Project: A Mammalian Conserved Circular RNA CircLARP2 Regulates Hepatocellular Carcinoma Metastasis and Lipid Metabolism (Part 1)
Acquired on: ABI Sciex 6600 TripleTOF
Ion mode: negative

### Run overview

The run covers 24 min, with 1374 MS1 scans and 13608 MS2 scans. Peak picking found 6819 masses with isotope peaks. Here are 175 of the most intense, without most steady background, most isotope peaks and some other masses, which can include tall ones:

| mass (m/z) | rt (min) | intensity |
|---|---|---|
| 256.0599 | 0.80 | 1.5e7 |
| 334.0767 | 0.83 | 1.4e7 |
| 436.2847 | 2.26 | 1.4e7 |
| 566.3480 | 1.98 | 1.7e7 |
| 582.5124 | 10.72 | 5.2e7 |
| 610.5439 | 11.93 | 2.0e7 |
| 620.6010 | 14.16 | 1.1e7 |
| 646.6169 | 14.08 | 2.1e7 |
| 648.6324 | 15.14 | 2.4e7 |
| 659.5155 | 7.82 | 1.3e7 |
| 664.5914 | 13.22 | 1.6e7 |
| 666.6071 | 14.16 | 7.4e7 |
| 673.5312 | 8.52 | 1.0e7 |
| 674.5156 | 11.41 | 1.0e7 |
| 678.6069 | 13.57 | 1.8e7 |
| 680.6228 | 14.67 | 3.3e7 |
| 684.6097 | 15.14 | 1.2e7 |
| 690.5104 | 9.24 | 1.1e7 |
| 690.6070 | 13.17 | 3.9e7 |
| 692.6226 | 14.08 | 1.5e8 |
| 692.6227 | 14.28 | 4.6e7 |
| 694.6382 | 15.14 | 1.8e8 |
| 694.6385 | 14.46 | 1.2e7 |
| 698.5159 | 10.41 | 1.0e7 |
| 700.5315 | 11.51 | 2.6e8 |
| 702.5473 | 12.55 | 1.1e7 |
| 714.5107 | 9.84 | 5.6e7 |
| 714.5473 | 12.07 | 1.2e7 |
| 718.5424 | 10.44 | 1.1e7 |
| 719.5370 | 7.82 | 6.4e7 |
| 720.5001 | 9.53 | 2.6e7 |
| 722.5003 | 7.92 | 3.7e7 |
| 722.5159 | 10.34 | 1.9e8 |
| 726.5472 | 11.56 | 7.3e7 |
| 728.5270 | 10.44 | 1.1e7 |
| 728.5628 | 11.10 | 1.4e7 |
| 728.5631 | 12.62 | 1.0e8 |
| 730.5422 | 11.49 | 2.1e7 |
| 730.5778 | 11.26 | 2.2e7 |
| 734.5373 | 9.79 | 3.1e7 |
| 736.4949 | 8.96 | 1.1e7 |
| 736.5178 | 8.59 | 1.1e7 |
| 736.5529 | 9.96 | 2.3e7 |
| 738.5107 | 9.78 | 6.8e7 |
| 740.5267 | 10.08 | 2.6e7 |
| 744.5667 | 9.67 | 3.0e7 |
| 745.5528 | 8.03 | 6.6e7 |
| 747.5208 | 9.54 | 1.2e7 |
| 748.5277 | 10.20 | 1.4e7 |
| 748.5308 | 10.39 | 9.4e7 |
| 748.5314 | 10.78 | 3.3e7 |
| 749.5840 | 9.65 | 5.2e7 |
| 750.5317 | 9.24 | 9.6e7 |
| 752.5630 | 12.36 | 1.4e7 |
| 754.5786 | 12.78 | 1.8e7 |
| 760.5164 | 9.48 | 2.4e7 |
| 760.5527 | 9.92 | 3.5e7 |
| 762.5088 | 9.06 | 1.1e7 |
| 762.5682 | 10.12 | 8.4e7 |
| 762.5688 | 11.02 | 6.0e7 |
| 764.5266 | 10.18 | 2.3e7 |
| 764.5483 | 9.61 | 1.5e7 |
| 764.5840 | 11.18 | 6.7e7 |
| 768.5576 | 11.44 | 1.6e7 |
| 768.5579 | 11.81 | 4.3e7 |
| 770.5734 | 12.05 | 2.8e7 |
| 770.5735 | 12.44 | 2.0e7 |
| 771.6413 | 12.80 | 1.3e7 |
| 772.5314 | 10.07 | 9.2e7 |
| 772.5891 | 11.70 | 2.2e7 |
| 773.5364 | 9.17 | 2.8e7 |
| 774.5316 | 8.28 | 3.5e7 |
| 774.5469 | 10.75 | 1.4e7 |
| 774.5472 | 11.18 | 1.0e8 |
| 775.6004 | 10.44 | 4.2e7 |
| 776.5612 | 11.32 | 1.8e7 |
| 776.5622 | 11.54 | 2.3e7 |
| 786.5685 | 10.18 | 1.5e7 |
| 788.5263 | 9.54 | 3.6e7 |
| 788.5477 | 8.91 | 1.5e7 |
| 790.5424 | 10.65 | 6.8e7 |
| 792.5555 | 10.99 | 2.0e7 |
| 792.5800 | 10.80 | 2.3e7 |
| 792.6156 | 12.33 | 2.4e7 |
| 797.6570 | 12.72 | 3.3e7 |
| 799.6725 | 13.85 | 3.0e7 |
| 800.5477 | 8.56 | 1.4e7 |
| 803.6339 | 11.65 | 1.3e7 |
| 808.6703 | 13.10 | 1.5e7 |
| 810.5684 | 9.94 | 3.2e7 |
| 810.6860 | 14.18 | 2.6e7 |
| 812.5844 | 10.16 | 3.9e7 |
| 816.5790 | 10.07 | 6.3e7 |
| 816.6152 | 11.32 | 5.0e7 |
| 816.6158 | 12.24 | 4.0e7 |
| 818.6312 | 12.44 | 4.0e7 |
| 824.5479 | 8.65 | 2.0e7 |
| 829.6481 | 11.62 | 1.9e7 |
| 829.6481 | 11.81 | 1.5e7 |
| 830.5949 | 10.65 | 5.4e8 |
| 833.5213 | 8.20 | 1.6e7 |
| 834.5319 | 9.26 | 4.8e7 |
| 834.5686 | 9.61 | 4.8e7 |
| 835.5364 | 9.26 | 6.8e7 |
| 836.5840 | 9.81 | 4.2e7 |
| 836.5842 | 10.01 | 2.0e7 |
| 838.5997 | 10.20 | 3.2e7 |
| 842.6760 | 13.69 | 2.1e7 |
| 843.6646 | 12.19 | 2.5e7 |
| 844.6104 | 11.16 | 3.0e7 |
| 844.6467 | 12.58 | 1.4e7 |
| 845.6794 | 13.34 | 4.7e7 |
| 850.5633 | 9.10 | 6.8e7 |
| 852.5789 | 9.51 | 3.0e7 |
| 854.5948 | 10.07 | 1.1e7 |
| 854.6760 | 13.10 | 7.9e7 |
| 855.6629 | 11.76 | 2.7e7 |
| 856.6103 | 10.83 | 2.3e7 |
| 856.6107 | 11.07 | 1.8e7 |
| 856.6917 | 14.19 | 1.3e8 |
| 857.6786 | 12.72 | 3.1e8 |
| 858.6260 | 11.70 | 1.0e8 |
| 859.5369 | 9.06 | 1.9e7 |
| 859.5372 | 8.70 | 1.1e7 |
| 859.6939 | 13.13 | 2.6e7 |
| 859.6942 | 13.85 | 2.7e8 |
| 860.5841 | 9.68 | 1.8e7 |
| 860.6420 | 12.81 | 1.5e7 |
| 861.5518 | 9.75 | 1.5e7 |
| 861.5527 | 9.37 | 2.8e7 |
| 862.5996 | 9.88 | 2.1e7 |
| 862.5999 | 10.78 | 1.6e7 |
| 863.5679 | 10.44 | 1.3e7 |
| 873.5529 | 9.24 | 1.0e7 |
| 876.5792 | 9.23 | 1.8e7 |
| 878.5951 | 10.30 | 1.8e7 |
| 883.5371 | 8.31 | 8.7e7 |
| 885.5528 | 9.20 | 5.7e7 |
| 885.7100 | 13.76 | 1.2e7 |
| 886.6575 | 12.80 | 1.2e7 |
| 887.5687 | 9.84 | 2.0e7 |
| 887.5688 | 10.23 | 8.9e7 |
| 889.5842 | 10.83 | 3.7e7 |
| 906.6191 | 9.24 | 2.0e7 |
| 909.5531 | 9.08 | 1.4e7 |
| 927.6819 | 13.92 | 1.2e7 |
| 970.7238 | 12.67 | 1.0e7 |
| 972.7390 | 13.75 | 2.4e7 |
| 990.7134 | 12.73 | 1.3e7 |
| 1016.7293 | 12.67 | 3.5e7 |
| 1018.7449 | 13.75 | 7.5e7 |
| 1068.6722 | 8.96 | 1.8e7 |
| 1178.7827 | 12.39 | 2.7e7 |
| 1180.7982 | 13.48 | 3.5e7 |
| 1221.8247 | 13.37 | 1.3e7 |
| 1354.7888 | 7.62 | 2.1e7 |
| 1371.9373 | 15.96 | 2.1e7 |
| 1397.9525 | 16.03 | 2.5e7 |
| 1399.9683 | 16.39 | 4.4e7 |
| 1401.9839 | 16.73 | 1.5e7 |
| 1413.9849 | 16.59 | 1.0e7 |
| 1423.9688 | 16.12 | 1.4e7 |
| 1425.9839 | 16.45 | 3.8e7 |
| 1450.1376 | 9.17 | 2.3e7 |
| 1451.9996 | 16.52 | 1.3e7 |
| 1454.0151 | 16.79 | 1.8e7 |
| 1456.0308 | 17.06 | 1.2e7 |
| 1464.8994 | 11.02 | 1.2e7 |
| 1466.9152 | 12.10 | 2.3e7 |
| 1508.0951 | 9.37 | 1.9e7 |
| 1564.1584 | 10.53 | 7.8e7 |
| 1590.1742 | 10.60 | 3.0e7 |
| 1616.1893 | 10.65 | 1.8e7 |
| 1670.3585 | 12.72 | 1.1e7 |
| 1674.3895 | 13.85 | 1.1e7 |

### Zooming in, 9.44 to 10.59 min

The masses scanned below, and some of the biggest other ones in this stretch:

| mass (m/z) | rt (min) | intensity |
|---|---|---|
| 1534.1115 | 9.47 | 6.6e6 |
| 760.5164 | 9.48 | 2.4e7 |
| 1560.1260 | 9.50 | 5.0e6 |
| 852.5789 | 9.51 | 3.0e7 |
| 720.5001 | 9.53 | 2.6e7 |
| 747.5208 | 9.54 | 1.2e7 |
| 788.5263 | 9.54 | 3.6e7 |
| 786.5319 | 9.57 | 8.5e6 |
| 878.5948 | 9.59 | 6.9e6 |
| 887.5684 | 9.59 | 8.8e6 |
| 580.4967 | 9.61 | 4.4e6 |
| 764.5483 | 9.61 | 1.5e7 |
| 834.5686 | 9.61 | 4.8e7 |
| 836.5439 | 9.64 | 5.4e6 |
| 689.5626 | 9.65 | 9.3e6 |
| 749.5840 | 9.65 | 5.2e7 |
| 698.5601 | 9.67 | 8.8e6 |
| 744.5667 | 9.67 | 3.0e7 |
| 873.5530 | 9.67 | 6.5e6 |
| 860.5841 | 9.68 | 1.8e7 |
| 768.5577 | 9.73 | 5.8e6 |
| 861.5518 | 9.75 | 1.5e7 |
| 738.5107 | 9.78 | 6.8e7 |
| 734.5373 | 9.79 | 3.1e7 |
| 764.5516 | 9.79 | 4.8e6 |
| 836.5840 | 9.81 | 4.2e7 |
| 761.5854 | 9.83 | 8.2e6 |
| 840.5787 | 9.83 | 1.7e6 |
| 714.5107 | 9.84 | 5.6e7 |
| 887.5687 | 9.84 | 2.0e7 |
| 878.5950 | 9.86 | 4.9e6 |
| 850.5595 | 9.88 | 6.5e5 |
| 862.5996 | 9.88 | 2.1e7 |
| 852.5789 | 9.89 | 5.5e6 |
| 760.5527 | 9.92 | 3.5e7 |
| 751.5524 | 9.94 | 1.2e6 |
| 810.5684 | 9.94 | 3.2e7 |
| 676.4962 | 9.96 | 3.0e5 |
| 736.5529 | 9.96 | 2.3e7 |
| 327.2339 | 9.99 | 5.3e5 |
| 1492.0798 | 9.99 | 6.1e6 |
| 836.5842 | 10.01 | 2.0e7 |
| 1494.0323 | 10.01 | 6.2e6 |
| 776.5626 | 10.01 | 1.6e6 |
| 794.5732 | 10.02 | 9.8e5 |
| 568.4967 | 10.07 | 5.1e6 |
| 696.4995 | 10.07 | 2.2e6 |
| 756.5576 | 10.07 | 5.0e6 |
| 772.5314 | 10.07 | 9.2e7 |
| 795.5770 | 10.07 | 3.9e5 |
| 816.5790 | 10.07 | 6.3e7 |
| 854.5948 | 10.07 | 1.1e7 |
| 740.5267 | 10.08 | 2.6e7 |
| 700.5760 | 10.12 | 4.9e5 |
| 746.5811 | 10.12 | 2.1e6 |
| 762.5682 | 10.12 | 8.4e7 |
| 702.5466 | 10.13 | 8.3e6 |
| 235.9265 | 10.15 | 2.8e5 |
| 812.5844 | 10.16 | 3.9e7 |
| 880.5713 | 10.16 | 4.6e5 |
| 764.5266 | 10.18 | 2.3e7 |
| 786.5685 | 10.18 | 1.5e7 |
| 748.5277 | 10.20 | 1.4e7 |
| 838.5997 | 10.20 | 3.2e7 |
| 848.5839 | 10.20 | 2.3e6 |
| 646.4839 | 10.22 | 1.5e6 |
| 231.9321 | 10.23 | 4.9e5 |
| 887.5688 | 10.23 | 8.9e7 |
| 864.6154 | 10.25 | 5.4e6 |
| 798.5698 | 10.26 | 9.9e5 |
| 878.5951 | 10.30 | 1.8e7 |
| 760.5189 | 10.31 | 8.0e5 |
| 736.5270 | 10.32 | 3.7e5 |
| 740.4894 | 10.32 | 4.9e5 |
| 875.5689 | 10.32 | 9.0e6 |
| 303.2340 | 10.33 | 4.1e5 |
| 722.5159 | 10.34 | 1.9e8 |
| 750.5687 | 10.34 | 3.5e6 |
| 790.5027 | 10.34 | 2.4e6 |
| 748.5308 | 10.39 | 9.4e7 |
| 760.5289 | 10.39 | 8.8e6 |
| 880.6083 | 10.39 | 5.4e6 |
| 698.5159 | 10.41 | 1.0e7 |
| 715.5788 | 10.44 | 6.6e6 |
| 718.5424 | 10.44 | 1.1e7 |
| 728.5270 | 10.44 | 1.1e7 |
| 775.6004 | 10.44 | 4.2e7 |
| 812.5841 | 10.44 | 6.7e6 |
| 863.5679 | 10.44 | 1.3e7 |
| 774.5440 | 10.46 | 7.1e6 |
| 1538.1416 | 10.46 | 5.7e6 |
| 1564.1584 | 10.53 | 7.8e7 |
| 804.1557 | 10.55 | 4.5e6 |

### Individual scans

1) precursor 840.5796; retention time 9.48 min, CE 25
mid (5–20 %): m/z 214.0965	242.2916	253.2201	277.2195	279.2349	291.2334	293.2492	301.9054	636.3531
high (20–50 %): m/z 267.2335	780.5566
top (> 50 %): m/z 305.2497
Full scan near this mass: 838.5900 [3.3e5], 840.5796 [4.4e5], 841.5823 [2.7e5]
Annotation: [M+HCOO]- of PC 17:1_20:3, C45H82NO8P (rule-based lipid annotation). Chain lengths come from the fragments; sn-positions and double-bond positions are open.
Assigned peaks: 267.2335 C17H31O2-; 291.2334 C19H31O2-; 293.2492 C19H33O2-; 305.2497 C20H33O2-; 780.5566 C44H79NO8P-

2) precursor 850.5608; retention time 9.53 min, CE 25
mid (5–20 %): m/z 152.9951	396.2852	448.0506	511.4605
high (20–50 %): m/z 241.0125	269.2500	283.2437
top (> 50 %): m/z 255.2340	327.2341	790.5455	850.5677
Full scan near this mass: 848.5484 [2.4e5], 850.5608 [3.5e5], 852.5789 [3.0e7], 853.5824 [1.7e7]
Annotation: Fragments are those of a phosphatidylcholine. Mass fits PC 16:0_22:6, C46H80NO8P, as [M+HCOO]-.
Assigned peaks: 241.0125 C6H10O8P-; 255.2340 C16H31O2-; 269.2500 C17H33O2-; 283.2437 C21H31-; 327.2341 C22H31O2-; 850.5677 C47H81NO10P- (precursor)

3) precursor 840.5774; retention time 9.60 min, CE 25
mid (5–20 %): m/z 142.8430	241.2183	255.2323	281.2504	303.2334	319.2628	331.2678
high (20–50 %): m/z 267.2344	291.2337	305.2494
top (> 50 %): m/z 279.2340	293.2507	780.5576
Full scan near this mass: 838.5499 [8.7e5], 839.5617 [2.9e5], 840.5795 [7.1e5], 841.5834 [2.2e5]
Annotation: phosphatidylcholine; PC 37:4; C45H82NO8P; [M+HCOO]-. Sum composition; the individual chains are not resolved.
Assigned peaks: 241.2183 C15H29O2-; 267.2344 C17H31O2-; 279.2340 C18H31O2-; 281.2504 C18H33O2-; 291.2337 C19H31O2-; 303.2334 C20H31O2-; 305.2494 C20H33O2-; 780.5576 C44H79NO8P-

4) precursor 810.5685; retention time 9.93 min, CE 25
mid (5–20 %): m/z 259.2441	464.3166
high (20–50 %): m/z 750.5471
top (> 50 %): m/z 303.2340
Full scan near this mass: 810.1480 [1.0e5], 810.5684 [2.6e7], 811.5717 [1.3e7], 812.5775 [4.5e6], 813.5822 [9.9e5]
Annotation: A weak lead: PC O-36:5, C44H80NO7P, [M+HCOO]-.
Assigned peaks: 259.2441 C19H31-; 303.2340 C20H31O2-; 464.3166 C23H47NO6P-; 750.5471 C43H77NO7P-

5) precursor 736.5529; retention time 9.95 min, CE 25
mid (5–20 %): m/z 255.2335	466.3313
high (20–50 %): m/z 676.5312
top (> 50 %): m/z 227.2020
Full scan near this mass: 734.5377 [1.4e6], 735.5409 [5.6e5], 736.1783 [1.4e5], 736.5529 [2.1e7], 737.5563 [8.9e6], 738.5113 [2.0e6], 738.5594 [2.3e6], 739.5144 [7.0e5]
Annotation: Likely the lipid PC O-30:0 (C38H78NO7P, [M+HCOO]-).
Assigned peaks: 227.2020 C14H27O2-; 255.2335 C16H31O2-; 466.3313 C23H49NO6P-; 676.5312 C37H75NO7P-

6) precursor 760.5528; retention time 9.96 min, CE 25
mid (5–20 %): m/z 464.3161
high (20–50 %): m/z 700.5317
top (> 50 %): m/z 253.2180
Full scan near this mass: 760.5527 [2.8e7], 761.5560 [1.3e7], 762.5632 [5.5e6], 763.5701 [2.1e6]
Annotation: A weak lead: PC O-32:2, C40H78NO7P, [M+HCOO]-.
Assigned peaks: 253.2180 C16H29O2-; 464.3161 C23H47NO6P-; 700.5317 C39H75NO7P-

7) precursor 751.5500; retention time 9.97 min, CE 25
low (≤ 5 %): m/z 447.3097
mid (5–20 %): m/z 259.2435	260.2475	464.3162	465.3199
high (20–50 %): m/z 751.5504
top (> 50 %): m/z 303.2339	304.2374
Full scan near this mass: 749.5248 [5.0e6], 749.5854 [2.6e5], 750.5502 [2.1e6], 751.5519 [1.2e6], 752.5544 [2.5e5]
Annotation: [M-H]- of PE O-38:5, C43H78NO7P. The selected precursor is its M+1 isotope peak.

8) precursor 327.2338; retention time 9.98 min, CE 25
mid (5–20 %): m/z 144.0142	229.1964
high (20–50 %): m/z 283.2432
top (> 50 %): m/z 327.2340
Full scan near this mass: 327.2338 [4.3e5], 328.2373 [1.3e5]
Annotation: Tentative composition C22H31O2-. May be an in-source fragment.
Assigned peaks: 229.1964 C17H25-; 283.2432 C21H31-; 327.2340 C22H31O2- (precursor)

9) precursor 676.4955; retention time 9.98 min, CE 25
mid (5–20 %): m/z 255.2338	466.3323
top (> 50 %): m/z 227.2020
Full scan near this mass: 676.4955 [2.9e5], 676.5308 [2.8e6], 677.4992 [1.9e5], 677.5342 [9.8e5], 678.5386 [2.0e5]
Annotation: Likely formula C36H72NO8P ([M-H]-, ion C36H71NO8P-). Class: Glycerophospholipids. The spectrum may be mixed.
Assigned peaks: 227.2020 C14H27O2-; 255.2338 C16H31O2-; 466.3323 C23H49NO6P-

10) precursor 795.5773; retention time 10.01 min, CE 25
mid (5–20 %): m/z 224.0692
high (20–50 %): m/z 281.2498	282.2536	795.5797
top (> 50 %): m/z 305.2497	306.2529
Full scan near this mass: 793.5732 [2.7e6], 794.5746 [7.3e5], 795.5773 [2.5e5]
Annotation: [M-H]- of C45H82NO8P; a weak lead is CCCCCC=CCC=CCC=CCCCCC(=O)OCC(COP(=O)(O)OCCN(C)C)OC(=O)CCCCCCCCCCCC=CCCCCCC or something close to it. Class: Glycerophospholipids. The selected precursor is its M+1 isotope peak.

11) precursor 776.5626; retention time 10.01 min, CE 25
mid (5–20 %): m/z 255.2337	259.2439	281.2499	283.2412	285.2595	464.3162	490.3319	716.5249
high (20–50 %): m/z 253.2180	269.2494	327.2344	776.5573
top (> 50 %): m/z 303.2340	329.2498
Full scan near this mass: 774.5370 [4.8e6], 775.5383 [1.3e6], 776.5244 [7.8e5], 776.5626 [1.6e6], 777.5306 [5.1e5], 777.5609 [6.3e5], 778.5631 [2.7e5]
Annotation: Likely formula C45H80NO7P ([M-H]-, ion C45H79NO7P-).
Assigned peaks: 253.2180 C16H29O2-; 255.2337 C16H31O2-; 259.2439 C19H31-; 269.2494 C17H33O2-; 281.2499 C18H33O2-; 285.2595 C21H33-; 303.2340 C20H31O2-; 327.2344 C22H31O2-; 329.2498 C22H33O2-; 464.3162 C23H47NO6P-; 490.3319 C25H49NO6P-; 776.5573 C45H79NO7P- (precursor)

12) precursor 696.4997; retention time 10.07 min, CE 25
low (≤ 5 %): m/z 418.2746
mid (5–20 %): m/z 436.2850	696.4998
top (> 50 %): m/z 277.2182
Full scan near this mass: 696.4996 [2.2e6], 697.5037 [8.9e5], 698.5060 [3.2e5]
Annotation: Likely formula C39H72NO7P ([M-H]-, ion C39H71NO7P-).
Assigned peaks: 277.2182 C18H29O2-; 418.2746 C21H41NO5P-; 436.2850 C21H43NO6P-; 696.4998 C39H71NO7P- (precursor)

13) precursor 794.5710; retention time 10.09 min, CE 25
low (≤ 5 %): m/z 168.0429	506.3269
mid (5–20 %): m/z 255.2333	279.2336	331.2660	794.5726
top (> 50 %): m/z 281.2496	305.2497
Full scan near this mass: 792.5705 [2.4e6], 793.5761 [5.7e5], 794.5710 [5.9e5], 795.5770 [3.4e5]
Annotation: Likely formula C45H82NO8P ([M-H]-, ion C45H81NO8P-). Class: Glycerophospholipids.
Ranked candidates for C45H82NO8P [M-H]-: PE-NMe2(20:3(5Z,8Z,11Z)/18:1(11Z)), CCCCCCC=CCCCCCCCCCC(=O)OC(COC(=O)CCCC=CCC=CCC=CCCCCCCCC)COP(=O)(O)OCCN(C)C: 0.20; PE-NMe2(18:1(11Z)/20:3(8Z,11Z,14Z)), CCCCCC=CCC=CCC=CCCCCCCC(=O)OC(COC(=O)CCCCCCCCCC=CCCCCCC)COP(=O)(O)OCCN(C)C: 0.16; other: 0.64
Assigned peaks: 168.0429 C4H11NO4P-; 255.2333 C16H31O2-; 279.2336 C18H31O2-; 281.2496 C18H33O2-; 305.2497 C20H33O2-; 331.2660 C22H35O2-; 506.3269 C25H49NO7P-; 794.5726 C45H81NO8P- (precursor)

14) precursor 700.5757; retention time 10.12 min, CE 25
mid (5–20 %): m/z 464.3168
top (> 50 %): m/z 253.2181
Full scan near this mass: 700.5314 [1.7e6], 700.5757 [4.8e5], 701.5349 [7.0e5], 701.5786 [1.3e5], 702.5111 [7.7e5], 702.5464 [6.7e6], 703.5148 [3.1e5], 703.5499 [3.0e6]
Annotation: [M-H]- of HexCer 34:0;O2, C40H79NO8.
Assigned peaks: 253.2181 C16H29O2-

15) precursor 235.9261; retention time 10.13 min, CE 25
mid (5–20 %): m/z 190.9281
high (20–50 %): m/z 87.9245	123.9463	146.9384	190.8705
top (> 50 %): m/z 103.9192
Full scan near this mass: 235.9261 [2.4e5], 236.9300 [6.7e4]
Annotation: Likely inorganic or metal-containing ion.

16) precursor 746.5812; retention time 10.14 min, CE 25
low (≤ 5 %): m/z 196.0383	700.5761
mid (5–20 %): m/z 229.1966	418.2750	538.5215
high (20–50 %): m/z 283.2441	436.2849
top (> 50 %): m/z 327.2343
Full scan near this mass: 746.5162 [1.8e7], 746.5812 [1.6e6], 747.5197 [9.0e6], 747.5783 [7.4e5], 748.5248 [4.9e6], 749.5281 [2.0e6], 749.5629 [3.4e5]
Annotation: Appears at about the same time as scan 14, and the two masses fit one molecule, C40H79NO8, as [M-H]- there and [M+HCOO]- here. So this ion is probably C41H80NO10-.
Assigned peaks: 229.1966 C17H25-; 283.2441 C21H31-; 327.2343 C22H31O2-; 538.5215 C34H68NO3-; 700.5761 C40H78NO8-

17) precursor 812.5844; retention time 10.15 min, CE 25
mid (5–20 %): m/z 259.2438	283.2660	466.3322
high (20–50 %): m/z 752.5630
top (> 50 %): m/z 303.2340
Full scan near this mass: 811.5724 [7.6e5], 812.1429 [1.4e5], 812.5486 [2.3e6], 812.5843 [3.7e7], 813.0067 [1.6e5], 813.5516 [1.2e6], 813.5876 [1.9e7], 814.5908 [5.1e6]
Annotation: A weak lead: PC O-36:4, C44H82NO7P, [M+HCOO]-.
Assigned peaks: 259.2438 C19H31-; 283.2660 C18H35O2-; 303.2340 C20H31O2-; 466.3322 C23H49NO6P-; 752.5630 C43H79NO7P-

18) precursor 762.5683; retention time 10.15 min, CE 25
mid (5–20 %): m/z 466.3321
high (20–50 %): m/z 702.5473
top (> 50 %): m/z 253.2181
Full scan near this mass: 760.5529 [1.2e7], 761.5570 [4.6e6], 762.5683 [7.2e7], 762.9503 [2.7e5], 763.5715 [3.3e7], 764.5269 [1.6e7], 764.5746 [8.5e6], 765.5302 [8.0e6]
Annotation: A weak lead: PC O-32:1, C40H80NO7P, [M+HCOO]-.
Assigned peaks: 253.2181 C16H29O2-; 466.3321 C23H49NO6P-; 702.5473 C39H77NO7P-

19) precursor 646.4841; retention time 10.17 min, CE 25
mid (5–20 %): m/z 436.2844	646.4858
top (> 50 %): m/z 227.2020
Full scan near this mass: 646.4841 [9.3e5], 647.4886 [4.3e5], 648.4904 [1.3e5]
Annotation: Likely the lipid PE O-30:1 (C35H70NO7P, [M-H]-).
Assigned peaks: 227.2020 C14H27O2-; 436.2844 C21H43NO6P-; 646.4858 C35H69NO7P- (precursor)

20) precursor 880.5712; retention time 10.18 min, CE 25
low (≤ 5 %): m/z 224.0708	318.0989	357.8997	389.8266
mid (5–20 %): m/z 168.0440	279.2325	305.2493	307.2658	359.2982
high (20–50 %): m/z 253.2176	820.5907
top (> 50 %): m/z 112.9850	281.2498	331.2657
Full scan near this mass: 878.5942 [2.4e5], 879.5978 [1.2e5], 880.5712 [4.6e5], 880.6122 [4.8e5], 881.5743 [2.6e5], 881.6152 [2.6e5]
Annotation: Appears at about the same time as scan 17, and the two masses fit one molecule, C44H82NO7P, as [M+HCOO]- there and [M+HCOO+HCOONa]- here. So this ion is probably C46H84NNaO11P-.
Assigned peaks: 112.9850 C2H2NaO4-; 253.2176 C16H29O2-; 281.2498 C18H33O2-; 305.2493 C20H33O2-; 307.2658 C20H35O2-; 318.0989 C16H16NO6-; 331.2657 C22H35O2-

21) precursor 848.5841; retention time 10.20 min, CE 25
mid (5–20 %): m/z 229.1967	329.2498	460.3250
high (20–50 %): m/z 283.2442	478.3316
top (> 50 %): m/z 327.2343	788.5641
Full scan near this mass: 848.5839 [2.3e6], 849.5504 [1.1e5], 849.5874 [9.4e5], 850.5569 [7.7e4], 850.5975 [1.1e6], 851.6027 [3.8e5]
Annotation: Comes out with scan 17, and together they fit one molecule, C44H82NO7P, as [M+HCOO]- there and [M-H+CH3COONa]- here. Without that clue: Likely formula C47H82NO7P ([M+HCOO]-, ion C48H83NO9P-). Class: Glycerophospholipids.
Assigned peaks: 229.1967 C17H25-; 283.2442 C21H31-; 327.2343 C22H31O2-; 329.2498 C22H33O2-; 478.3316 C24H49NO6P-; 788.5641 C46H79NO7P-

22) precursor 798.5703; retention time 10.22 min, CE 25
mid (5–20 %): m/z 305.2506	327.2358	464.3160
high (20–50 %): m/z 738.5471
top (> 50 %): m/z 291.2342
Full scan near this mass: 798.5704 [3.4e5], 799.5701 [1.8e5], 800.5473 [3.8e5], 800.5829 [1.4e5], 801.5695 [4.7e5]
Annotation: Tentative composition C44H81NO9P-.
Assigned peaks: 291.2342 C19H31O2-; 464.3160 C23H47NO6P-; 738.5471 C42H77NO7P-

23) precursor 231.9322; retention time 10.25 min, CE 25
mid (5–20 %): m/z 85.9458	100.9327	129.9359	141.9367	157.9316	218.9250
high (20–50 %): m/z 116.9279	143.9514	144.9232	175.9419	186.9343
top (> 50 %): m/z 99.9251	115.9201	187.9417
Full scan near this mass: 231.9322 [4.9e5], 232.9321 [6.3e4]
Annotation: Likely inorganic or metal-containing ion.

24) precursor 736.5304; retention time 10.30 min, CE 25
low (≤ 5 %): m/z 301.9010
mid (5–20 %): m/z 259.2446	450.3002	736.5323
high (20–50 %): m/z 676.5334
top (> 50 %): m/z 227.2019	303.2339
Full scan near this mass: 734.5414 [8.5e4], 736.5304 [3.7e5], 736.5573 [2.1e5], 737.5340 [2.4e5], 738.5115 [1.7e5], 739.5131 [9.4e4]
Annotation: Likely formula C42H76NO7P ([M-H]-, ion C42H75NO7P-).
Assigned peaks: 227.2019 C14H27O2-; 259.2446 C19H31-; 303.2339 C20H31O2-; 450.3002 C22H45NO6P-; 736.5323 C42H75NO7P- (precursor)

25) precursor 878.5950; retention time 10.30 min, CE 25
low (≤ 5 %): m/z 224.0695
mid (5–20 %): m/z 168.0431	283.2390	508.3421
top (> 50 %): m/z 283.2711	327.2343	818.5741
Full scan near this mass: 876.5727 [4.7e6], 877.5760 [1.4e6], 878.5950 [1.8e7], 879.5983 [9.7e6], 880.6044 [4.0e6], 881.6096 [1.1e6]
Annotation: A weak lead: PC 40:6, C48H84NO8P, [M+HCOO]-.
Assigned peaks: 168.0431 C4H11NO4P-; 224.0695 C7H15NO5P-; 327.2343 C22H31O2-; 508.3421 C25H51NO7P-; 818.5741 C47H81NO8P-

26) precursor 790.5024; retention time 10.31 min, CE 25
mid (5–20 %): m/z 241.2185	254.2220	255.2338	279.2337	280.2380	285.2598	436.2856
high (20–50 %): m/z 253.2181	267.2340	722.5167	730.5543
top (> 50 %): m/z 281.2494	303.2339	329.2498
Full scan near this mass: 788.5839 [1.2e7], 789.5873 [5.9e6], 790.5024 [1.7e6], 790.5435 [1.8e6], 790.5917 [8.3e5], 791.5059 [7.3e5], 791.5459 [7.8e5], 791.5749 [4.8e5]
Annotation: Likely the lipid PE O-36:5 (C41H74NO7P, [M-H+HCOONa]-). Another ion of the same compound would help confirm this. The spectrum may be mixed.
Assigned peaks: 241.2185 C15H29O2-; 253.2181 C16H29O2-; 255.2338 C16H31O2-; 267.2340 C17H31O2-; 279.2337 C18H31O2-; 281.2494 C18H33O2-; 285.2598 C21H33-; 303.2339 C20H31O2-; 329.2498 C22H33O2-; 722.5167 C41H73NO7P-

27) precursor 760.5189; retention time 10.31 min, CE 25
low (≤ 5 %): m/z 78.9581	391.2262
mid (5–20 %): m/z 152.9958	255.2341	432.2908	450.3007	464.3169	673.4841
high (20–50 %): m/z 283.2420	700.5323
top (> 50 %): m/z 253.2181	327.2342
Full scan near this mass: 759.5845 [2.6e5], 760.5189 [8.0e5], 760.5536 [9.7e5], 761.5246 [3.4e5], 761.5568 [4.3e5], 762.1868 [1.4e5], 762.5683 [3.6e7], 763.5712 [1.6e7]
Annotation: Tentative composition C40H75NO10P-. Another ion of the same compound would help confirm this. The spectrum may be mixed.
Assigned peaks: 152.9958 C3H6O5P-; 253.2181 C16H29O2-; 255.2341 C16H31O2-; 327.2342 C22H31O2-; 391.2262 C19H36O6P-; 432.2908 C22H43NO5P-; 450.3007 C22H45NO6P-; 464.3169 C23H47NO6P-; 673.4841 C37H70O8P-

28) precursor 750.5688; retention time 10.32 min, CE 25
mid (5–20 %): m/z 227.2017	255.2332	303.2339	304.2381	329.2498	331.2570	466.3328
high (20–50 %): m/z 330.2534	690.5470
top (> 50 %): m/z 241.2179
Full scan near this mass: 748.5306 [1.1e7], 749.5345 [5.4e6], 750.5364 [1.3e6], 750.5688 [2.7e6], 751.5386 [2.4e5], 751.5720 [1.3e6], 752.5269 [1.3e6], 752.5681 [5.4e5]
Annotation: A weak lead: PC O-31:0, C39H80NO7P, [M+HCOO]-.
Assigned peaks: 227.2017 C14H27O2-; 241.2179 C15H29O2-; 255.2332 C16H31O2-; 303.2339 C20H31O2-; 329.2498 C22H33O2-; 466.3328 C23H49NO6P-; 690.5470 C38H77NO7P-

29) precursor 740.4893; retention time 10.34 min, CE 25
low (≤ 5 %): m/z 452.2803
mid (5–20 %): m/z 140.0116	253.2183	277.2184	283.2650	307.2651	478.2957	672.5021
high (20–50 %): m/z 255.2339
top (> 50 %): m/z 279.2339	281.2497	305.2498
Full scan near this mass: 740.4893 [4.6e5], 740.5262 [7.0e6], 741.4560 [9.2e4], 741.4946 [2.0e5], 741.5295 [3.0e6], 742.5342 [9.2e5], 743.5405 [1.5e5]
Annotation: Candidate ion formulas, none certain: C40H71NO9P- 0.89; C42H66N3O8- 0.09. Top candidate: [M-H]- of C40H72NO9P. Assuming C40H71NO9P-: peaks explained: 478.2957 C23H45NO7P-, 452.2803 C21H43NO7P-, 307.2651 C20H35O2-, 305.2498 C20H33O2-, 283.2650 C18H35O2-, 281.2497 C18H33O2-, 279.2339 C18H31O2-, 277.2184 C18H29O2-, 255.2339 C16H31O2-, 253.2183 C16H29O2-, 140.0116 C2H7NO4P-. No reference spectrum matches. The spectrum may be mixed.

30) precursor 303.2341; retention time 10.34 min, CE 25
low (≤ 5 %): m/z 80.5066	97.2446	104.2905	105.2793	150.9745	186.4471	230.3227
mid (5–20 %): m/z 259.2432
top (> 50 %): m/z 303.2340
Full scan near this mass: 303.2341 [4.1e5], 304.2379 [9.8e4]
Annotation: Tentative composition C20H31O2-. A better scan would help confirm this.

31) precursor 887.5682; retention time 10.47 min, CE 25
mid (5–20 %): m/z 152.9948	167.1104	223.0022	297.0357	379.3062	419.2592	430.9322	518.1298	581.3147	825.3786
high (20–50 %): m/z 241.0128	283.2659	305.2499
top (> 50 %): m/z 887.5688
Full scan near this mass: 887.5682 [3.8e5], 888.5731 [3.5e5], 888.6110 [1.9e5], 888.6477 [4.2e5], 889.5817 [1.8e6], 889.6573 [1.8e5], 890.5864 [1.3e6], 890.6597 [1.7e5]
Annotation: Level 3: PI 18:0_20:3 | C47H85O13P | [M-H]-.
Assigned peaks: 223.0022 C6H8O7P-; 241.0128 C6H10O8P-; 283.2659 C18H35O2-; 305.2499 C20H33O2-; 419.2592 C21H40O6P-; 887.5688 C47H84O13P- (precursor)

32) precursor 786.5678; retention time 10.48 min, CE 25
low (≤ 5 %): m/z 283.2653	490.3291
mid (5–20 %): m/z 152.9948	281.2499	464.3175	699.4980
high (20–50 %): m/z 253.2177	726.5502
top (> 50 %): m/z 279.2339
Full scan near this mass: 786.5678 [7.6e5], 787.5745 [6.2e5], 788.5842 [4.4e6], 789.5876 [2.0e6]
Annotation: Likely formula C42H80NO7P ([M+HCOO]-, ion C43H81NO9P-).
Assigned peaks: 253.2177 C16H29O2-; 279.2339 C18H31O2-; 281.2499 C18H33O2-; 283.2653 C18H35O2-; 699.4980 C39H72O8P-

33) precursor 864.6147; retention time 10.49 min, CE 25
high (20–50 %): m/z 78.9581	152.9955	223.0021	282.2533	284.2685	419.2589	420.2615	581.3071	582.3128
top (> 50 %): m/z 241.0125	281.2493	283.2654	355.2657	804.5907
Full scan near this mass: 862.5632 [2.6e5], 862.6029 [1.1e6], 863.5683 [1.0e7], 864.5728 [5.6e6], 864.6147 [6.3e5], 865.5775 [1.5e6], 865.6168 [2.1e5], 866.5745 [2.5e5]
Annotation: Tentative composition C49H87NO9P-. The spectrum may be mixed.
Assigned peaks: 152.9955 C3H6O5P-; 223.0021 C6H8O7P-; 241.0125 C6H10O8P-; 281.2493 C18H33O2-; 283.2654 C18H35O2-; 355.2657 C24H35O2-; 419.2589 C21H40O6P-

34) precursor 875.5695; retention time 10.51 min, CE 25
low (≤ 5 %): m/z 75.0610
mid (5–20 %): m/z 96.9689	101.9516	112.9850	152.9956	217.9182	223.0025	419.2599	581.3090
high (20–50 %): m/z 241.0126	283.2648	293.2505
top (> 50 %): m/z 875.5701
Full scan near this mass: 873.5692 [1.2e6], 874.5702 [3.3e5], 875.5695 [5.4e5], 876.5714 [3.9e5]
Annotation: The fragments point to phosphatidylinositol: PI 18:0_19:2, C46H85O13P, [M-H]-.
Assigned peaks: 152.9956 C3H6O5P-; 223.0025 C6H8O7P-; 241.0126 C6H10O8P-; 283.2648 C18H35O2-; 419.2599 C28H35O3-; 875.5701 C46H84O13P- (precursor)

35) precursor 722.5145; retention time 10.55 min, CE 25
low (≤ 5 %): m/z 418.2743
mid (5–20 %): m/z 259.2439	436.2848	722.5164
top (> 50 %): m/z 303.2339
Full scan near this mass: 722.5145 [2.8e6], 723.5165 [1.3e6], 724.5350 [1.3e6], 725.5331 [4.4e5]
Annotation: This mass peaks at the same time as that of scan 26, and together they fit one molecule, C41H74NO7P, as [M-H+HCOONa]- there and [M-H]- here. So this ion is probably C41H73NO7P-.
Assigned peaks: 259.2439 C19H31-; 303.2339 C20H31O2-; 418.2743 C21H41NO5P-; 436.2848 C21H43NO6P-; 722.5164 C41H73NO7P- (precursor)

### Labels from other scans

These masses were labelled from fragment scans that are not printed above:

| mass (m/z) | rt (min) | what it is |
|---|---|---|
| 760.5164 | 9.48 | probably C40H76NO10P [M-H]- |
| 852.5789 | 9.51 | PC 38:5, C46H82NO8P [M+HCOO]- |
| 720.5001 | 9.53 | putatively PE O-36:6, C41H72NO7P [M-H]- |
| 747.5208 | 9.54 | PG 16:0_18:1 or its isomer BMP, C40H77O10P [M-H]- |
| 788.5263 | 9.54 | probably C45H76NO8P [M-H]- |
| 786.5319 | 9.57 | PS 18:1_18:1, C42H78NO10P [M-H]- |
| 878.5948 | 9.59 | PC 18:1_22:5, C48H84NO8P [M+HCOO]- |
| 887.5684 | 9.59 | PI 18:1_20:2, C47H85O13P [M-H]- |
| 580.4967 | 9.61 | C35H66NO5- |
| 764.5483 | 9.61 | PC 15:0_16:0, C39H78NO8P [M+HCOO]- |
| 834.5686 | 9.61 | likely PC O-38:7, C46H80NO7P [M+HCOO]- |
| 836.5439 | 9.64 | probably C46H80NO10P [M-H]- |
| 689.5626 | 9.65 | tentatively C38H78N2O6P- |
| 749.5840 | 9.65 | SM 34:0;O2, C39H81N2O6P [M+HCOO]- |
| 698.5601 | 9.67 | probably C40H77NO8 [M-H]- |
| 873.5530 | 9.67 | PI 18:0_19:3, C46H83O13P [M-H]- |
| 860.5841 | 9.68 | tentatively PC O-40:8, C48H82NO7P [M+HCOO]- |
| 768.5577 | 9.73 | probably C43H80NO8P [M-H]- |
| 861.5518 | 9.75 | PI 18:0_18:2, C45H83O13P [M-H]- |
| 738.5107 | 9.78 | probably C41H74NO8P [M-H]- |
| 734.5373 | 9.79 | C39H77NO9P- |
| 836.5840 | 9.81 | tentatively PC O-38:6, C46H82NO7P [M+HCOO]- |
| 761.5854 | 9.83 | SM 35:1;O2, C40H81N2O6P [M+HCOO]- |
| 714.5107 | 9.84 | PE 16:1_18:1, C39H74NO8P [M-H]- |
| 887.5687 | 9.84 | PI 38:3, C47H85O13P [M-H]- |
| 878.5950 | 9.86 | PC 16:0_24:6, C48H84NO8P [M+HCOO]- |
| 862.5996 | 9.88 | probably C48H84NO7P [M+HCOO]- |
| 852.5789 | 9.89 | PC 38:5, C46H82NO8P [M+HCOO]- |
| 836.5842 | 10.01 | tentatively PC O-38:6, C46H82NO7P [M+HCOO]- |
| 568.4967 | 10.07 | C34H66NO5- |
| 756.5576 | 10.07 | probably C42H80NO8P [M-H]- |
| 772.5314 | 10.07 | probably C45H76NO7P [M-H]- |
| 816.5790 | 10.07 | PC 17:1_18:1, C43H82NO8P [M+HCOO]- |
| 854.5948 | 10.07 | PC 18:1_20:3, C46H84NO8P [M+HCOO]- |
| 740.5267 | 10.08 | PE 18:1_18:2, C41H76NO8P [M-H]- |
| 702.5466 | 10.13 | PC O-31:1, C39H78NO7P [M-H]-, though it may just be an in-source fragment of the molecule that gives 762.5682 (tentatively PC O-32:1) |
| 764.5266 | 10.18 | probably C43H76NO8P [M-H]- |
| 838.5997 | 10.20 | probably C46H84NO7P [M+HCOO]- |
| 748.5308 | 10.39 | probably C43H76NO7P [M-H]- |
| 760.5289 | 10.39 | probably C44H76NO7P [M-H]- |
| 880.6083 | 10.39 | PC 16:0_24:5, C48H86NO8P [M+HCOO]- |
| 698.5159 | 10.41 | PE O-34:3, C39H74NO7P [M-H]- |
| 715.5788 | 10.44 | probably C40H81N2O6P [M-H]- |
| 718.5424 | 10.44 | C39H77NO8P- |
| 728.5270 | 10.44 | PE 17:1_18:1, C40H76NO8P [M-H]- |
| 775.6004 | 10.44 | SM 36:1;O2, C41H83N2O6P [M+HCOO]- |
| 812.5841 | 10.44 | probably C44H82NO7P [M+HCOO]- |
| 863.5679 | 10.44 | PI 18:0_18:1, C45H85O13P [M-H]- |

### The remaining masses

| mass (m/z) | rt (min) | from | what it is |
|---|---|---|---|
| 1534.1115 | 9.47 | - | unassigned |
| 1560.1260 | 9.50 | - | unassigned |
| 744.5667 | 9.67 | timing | probably [M+HCOO]- of the molecule that gives 698.5601 (C40H77NO8) |
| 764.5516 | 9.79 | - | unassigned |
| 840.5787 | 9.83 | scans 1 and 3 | PC 17:1_20:3, C45H82NO8P [M+HCOO]- |
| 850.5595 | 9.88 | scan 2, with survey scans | probably an isotope peak of 849.5527, and not the ion that its scan alone suggests |
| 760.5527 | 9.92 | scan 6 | tentatively PC O-32:2, C40H78NO7P [M+HCOO]- |
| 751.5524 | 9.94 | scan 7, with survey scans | probably an isotope peak of 750.5492 |
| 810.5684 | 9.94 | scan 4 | tentatively PC O-36:5, C44H80NO7P [M+HCOO]- |
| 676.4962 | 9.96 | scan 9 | probably C36H72NO8P [M-H]- (the spectrum may be mixed) |
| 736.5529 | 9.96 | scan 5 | likely PC O-30:0, C38H78NO7P [M+HCOO]- |
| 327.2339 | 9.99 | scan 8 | tentatively C22H31O2- |
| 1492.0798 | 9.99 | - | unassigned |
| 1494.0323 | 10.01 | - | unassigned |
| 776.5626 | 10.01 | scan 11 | probably C45H80NO7P [M-H]- |
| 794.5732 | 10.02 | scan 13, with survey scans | probably an isotope peak of 790.5636, and not the ion that its scan alone suggests |
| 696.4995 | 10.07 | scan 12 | probably C39H72NO7P [M-H]- |
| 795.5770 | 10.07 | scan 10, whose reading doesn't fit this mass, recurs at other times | unassigned (perhaps background, or a peak's tail) |
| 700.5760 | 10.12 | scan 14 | HexCer 34:0;O2, C40H79NO8 [M-H]- |
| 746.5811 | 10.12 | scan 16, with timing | probably [M+HCOO]- of the molecule that gives 700.5760 (HexCer 34:0;O2) |
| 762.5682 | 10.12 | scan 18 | tentatively PC O-32:1, C40H80NO7P [M+HCOO]- |
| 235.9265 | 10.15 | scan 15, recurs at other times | probably an inorganic or metal-containing ion (perhaps background, or a peak's tail) |
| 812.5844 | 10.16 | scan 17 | tentatively PC O-36:4, C44H82NO7P [M+HCOO]- |
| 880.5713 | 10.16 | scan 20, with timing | probably [M+HCOO+HCOONa]- of the molecule that gives 812.5844 (tentatively PC O-36:4) |
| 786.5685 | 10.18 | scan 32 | probably C42H80NO7P [M+HCOO]- |
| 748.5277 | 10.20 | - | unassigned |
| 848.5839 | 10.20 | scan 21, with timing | probably C47H82NO7P [M+HCOO]-, though it may just be [M-H+CH3COONa]- of the molecule that gives 812.5844 (tentatively PC O-36:4) |
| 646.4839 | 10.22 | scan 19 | likely PE O-30:1, C35H70NO7P [M-H]- |
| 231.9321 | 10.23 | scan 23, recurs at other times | probably an inorganic or metal-containing ion (perhaps background, or a peak's tail) |
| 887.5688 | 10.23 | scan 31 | PI 18:0_20:3, C47H85O13P [M-H]- |
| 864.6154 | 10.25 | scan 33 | tentatively C49H87NO9P- (the spectrum may be mixed) |
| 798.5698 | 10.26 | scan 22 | tentatively C44H81NO9P- |
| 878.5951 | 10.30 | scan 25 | tentatively PC 40:6, C48H84NO8P [M+HCOO]- |
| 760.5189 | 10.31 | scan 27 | tentatively C40H75NO10P- (the spectrum may be mixed) |
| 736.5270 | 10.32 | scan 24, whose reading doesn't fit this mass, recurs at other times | unassigned (perhaps background, or a peak's tail) |
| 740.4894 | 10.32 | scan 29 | unassigned |
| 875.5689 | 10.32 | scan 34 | PI 18:0_19:2, C46H85O13P [M-H]- |
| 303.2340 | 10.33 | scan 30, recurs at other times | tentatively C20H31O2- (perhaps background, or a peak's tail) |
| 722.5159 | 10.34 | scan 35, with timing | probably [M-H]- of the molecule that gives 790.5027 (likely PE O-36:5) |
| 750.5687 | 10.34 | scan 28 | tentatively PC O-31:0, C39H80NO7P [M+HCOO]- |
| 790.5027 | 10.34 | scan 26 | likely PE O-36:5, C41H74NO7P [M-H+HCOONa]- (the spectrum may be mixed) |
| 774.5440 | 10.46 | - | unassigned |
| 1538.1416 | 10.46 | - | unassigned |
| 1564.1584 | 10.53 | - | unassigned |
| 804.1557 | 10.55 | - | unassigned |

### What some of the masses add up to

- At 9.67 min, 2 masses probably come from one molecule, C40H77NO8: 698.5601 [M-H]- and 744.5667 [M+HCOO]-.
- At 10.12 min, 2 masses probably come from one molecule, HexCer 34:0;O2 (C40H79NO8): 700.5760 [M-H]- and 746.5811 [M+HCOO]-.
- At 10.16 min, 2 masses probably come from one molecule, tentatively PC O-36:4 (C44H82NO7P): 812.5844 [M+HCOO]- and 880.5713 [M+HCOO+HCOONa]-.
- At 10.34 min, 2 masses probably come from one molecule, likely PE O-36:5 (C41H74NO7P): 790.5027 [M-H+HCOONa]- and 722.5159 [M-H]-.